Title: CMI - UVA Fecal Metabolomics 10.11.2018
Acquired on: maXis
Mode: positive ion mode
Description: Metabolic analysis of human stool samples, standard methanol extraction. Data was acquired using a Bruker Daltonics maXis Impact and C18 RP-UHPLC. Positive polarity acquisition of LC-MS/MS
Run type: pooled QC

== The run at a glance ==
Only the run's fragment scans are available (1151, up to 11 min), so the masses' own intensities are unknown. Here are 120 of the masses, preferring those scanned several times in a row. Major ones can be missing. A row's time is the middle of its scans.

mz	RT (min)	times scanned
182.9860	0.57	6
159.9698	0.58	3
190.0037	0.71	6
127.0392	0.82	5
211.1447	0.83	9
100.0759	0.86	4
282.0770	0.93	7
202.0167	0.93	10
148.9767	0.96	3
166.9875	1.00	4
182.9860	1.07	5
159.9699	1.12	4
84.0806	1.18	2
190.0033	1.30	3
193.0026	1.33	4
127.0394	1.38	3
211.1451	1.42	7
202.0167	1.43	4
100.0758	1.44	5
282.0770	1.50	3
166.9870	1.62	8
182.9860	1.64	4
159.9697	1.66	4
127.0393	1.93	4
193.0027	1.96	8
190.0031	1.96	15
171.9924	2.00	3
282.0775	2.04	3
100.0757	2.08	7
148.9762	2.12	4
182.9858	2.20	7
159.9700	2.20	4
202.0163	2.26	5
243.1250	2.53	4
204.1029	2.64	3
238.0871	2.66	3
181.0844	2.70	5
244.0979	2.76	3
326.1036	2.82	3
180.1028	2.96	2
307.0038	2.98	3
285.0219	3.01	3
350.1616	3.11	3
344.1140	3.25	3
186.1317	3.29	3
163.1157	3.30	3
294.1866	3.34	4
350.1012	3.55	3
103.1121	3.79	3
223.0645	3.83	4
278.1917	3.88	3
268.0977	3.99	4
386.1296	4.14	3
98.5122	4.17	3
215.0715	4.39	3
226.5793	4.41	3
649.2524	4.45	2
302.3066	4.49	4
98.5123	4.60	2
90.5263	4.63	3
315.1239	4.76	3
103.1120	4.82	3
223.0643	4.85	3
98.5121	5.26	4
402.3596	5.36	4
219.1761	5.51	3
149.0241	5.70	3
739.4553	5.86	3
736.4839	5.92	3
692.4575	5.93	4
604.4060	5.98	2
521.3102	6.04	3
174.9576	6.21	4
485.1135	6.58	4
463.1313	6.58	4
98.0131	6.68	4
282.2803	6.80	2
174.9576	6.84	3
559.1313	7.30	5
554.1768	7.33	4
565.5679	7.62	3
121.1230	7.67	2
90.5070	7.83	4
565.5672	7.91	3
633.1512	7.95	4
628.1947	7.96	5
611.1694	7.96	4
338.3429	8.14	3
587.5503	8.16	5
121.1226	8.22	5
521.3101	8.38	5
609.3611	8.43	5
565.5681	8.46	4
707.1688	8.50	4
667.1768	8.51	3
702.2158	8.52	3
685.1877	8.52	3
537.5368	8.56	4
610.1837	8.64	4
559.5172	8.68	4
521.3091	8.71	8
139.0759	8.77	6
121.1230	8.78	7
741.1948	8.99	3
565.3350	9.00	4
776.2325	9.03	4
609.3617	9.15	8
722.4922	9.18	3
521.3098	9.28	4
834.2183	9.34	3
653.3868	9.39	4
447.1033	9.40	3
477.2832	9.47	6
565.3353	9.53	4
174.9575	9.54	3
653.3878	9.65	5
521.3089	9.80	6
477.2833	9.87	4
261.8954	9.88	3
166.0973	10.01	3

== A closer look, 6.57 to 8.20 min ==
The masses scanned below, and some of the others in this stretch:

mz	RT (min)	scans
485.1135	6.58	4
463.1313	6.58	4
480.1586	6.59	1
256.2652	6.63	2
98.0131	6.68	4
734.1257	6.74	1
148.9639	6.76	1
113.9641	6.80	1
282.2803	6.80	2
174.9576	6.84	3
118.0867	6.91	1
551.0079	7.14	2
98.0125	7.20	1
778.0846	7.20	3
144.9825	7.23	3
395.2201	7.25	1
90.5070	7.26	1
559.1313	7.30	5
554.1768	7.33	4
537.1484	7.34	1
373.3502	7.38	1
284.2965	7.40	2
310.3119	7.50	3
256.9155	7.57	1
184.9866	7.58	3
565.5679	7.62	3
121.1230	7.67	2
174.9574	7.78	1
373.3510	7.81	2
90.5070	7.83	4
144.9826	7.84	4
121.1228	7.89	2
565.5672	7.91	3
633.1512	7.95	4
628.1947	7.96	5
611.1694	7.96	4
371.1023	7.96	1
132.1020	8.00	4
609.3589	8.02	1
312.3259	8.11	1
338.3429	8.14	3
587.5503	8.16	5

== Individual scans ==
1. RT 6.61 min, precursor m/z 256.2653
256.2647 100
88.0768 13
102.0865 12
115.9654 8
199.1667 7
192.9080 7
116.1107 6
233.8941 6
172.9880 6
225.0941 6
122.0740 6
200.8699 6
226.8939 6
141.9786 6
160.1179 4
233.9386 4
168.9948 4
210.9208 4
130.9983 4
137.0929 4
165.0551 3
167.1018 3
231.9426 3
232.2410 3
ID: Tentative composition C16H34NO+. This scan alone may not settle the call.

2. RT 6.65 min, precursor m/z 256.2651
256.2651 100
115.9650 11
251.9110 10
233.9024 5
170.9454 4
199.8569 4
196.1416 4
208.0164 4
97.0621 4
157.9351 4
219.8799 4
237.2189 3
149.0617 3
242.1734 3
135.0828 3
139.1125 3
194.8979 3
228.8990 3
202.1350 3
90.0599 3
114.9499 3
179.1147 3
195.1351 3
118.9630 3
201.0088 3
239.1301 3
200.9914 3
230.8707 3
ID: Tentative composition C16H34NO+. This scan alone may not settle the call.

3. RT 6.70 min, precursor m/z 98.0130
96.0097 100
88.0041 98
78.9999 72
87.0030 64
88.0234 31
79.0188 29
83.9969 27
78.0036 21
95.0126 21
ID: No confident match or formula.

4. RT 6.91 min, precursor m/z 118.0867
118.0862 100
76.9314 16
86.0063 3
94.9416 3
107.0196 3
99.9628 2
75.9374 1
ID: The ion is C5H12NO2+.

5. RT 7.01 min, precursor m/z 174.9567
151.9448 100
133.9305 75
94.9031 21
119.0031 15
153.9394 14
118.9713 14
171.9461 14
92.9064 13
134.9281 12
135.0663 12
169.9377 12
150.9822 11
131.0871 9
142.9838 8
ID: Likely inorganic or metal-containing ion. This scan alone may not settle the call. Confidence 0.75.

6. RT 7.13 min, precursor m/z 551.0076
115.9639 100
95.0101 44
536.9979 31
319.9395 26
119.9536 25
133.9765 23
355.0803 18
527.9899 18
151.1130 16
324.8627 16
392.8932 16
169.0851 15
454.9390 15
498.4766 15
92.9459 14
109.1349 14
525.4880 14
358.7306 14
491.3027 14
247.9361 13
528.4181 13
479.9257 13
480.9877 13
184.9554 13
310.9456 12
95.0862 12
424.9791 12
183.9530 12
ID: Unassigned.

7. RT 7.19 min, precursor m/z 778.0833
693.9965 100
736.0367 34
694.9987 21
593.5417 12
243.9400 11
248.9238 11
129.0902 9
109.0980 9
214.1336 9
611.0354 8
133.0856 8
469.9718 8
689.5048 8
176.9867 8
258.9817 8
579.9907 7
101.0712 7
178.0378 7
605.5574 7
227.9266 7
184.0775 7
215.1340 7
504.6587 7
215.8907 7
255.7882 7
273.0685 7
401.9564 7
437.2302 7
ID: Mass differences fit C3H6 to 736.0367.

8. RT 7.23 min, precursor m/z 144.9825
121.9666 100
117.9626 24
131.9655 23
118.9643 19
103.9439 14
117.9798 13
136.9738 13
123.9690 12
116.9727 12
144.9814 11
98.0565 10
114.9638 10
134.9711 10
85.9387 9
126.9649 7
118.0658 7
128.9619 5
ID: Likely inorganic or metal-containing ion. Confidence 0.80.

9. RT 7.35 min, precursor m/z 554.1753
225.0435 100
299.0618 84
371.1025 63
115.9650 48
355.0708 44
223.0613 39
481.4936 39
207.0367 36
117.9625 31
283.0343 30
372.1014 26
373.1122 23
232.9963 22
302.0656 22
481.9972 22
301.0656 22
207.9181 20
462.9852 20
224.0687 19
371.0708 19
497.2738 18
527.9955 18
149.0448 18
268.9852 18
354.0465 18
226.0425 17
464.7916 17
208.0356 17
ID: Likely siloxane background ion. This scan alone may not settle the call. Confidence 0.93.

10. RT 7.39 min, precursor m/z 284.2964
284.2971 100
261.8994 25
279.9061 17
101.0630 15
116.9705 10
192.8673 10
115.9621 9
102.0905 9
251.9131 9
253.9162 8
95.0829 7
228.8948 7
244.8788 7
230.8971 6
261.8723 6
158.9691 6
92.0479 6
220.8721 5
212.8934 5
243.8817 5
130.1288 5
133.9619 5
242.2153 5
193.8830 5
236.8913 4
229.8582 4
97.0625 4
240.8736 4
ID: Tentative composition C18H38NO+.

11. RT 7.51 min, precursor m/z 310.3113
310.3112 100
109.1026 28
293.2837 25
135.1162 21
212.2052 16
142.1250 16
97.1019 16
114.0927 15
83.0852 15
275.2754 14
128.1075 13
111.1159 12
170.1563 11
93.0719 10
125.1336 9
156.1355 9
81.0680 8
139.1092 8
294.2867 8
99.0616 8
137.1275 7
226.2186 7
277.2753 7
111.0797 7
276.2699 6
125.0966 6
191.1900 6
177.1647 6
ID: Tentatively the lipid FA 20:1 amide (C20H39NO, [M+H]+). Confidence 0.57.
Assigned peaks: 83.0852: C6H11+; 97.1019: C7H13+; 109.1026: C8H13+; 111.0797: C7H11O+; 111.1159: C8H15+; 114.0927: C6H12NO+; 125.0966: C8H13O+; 125.1336: C9H17+; 128.1075: C7H14NO+; 135.1162: C10H15+; 226.2186: C14H28NO+ (C6H12 lost); 275.2754: C20H35+ (H2O + NH3 lost); 276.2699: C19H34N+; 293.2837: C20H37O+ (NH3 lost); 310.3112: precursor

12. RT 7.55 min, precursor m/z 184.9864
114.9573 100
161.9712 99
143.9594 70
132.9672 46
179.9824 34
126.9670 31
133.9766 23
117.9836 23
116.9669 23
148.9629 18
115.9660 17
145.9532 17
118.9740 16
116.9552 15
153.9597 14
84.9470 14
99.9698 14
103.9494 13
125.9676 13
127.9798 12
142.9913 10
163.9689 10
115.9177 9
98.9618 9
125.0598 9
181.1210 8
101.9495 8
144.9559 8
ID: Likely inorganic or metal-containing ion. Confidence 0.80.

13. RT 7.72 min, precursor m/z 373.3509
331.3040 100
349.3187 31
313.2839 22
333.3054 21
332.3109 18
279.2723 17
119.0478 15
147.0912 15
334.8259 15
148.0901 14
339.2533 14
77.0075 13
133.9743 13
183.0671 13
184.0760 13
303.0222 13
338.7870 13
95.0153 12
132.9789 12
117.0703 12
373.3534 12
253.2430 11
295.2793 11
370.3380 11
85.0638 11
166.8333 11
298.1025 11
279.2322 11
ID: Mass differences fit C3H6 to 331.3040.

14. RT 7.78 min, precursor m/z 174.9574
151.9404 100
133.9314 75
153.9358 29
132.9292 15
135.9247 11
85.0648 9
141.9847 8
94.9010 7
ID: Likely inorganic or metal-containing ion. Confidence 0.80.

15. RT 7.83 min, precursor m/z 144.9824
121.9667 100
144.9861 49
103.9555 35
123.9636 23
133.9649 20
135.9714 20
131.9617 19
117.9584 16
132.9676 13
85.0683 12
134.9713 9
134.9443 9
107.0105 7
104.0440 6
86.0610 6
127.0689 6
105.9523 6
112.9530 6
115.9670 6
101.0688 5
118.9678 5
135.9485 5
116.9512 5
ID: Likely inorganic or metal-containing ion. Confidence 0.80.

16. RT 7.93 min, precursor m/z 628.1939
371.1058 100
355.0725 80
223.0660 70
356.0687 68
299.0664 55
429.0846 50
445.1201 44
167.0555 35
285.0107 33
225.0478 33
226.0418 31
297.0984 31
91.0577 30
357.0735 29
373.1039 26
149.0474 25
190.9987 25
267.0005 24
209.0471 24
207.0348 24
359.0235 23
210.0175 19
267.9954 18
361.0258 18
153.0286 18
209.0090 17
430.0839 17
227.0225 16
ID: Tentative composition C27H34NO16+. This scan alone may not settle the call. Confidence 0.74.
Assigned peaks: 167.0555: C5H11O6+; 209.0090: C9H5O6+; 209.0471: C13H7NO2+•; 267.0005: C7H7O11+; 267.9954: C6H6NO11+; 285.0107: C7H9O12+; 297.0984: C14H17O7+; 356.0687: C7H18NO15+; 359.0235: C13H11O12+; 361.0258: C9H13O15+; 373.1039: C15H19NO10+•; 430.0839: C13H20NO15+; 445.1201: C15H25O15+

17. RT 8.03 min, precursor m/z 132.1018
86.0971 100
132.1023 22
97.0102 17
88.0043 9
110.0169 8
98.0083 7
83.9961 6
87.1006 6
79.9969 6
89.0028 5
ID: Likely formula C6H13NO2 ([M+H]+, ion C6H14NO2+). Confidence 0.96. Likely class: Carboxylic acids and derivatives.
Structure candidates for C6H13NO2 [M+H]+, most likely first: Leucine, CC(C)CC(N)C(=O)O (13%); Isoleucine, CCC(C)C(N)C(=O)O (6%); Norleucine, CCCCC(N)C(=O)O (4%); not listed (77%)
Assigned peaks: 86.0971: C5H12N+ (CH2O2 lost); 132.1023: precursor

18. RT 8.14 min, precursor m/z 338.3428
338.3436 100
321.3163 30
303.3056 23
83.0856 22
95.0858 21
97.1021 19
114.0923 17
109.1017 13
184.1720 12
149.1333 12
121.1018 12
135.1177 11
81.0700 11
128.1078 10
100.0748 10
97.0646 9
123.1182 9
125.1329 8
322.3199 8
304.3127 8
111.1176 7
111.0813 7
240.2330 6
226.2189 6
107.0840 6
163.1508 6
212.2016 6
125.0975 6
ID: Lipid FA 22:1 amide (C22H43NO, [M+H]+), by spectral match. Class: fatty acid amide.
Assigned peaks: 81.0700: C6H9+; 83.0856: C6H11+; 95.0858: C7H11+; 97.0646: C6H9O+; 97.1021: C7H13+; 100.0748: C5H10NO+; 109.1017: C8H13+; 111.0813: C7H11O+; 111.1176: C8H15+; 114.0923: C6H12NO+; 121.1018: C9H13+; 123.1182: C9H15+; 125.0975: C8H13O+; 125.1329: C9H17+; 128.1078: C7H14NO+; 135.1177: C10H15+; 149.1333: C11H17+; 212.2016: C13H26NO+; 240.2330: C15H30NO+ (C7H14 lost); 303.3056: C22H39+ (H2O + NH3 lost); 321.3163: C22H41O+ (NH3 lost); 338.3436: precursor

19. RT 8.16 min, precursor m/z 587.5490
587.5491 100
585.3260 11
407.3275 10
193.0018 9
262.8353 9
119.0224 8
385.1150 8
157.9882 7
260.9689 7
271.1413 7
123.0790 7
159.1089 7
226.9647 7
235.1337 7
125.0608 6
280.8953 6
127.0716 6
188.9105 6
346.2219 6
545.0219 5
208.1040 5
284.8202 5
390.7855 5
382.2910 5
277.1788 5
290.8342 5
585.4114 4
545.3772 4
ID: Tentative composition C36H72N2NaO2+. Another ion of the same compound would help confirm this.

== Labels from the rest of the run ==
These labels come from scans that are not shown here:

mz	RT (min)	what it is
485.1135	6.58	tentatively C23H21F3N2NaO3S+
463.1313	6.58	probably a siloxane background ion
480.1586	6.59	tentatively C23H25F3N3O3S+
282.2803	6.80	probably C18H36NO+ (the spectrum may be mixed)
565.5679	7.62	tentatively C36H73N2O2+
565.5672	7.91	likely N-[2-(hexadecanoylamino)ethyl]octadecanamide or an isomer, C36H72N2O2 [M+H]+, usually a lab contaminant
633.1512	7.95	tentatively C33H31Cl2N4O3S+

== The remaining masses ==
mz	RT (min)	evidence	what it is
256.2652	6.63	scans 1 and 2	tentatively C16H34NO+
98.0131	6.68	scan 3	unknown
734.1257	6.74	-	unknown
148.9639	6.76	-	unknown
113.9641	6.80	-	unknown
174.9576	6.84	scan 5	probably an inorganic or metal-containing ion
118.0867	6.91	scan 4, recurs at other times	probably C5H12NO2+ (perhaps background, or a peak's tail)
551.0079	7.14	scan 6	unknown
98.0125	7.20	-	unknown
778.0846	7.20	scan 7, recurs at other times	unknown (perhaps background, or a peak's tail)
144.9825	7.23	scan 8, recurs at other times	probably an inorganic or metal-containing ion (perhaps background, or a peak's tail)
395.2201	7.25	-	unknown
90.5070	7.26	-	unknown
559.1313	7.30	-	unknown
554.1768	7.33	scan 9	probably a siloxane background ion
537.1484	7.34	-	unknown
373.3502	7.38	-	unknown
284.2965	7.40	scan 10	tentatively C18H38NO+
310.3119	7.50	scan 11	tentatively FA 20:1 amide, C20H39NO [M+H]+
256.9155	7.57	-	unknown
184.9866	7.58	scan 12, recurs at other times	probably an inorganic or metal-containing ion (perhaps background, or a peak's tail)
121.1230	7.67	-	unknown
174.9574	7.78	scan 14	probably an inorganic or metal-containing ion
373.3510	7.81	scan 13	unknown
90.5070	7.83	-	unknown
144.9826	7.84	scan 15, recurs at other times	probably an inorganic or metal-containing ion (perhaps background, or a peak's tail)
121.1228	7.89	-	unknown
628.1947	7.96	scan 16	tentatively C27H34NO16+
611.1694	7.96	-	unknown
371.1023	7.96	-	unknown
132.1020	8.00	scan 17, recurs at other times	probably C6H13NO2 [M+H]+ (perhaps background, or a peak's tail)
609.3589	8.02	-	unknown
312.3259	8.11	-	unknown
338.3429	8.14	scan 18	putatively FA 22:1 amide, C22H43NO [M+H]+, usually a lab contaminant
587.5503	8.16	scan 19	tentatively C36H72N2NaO2+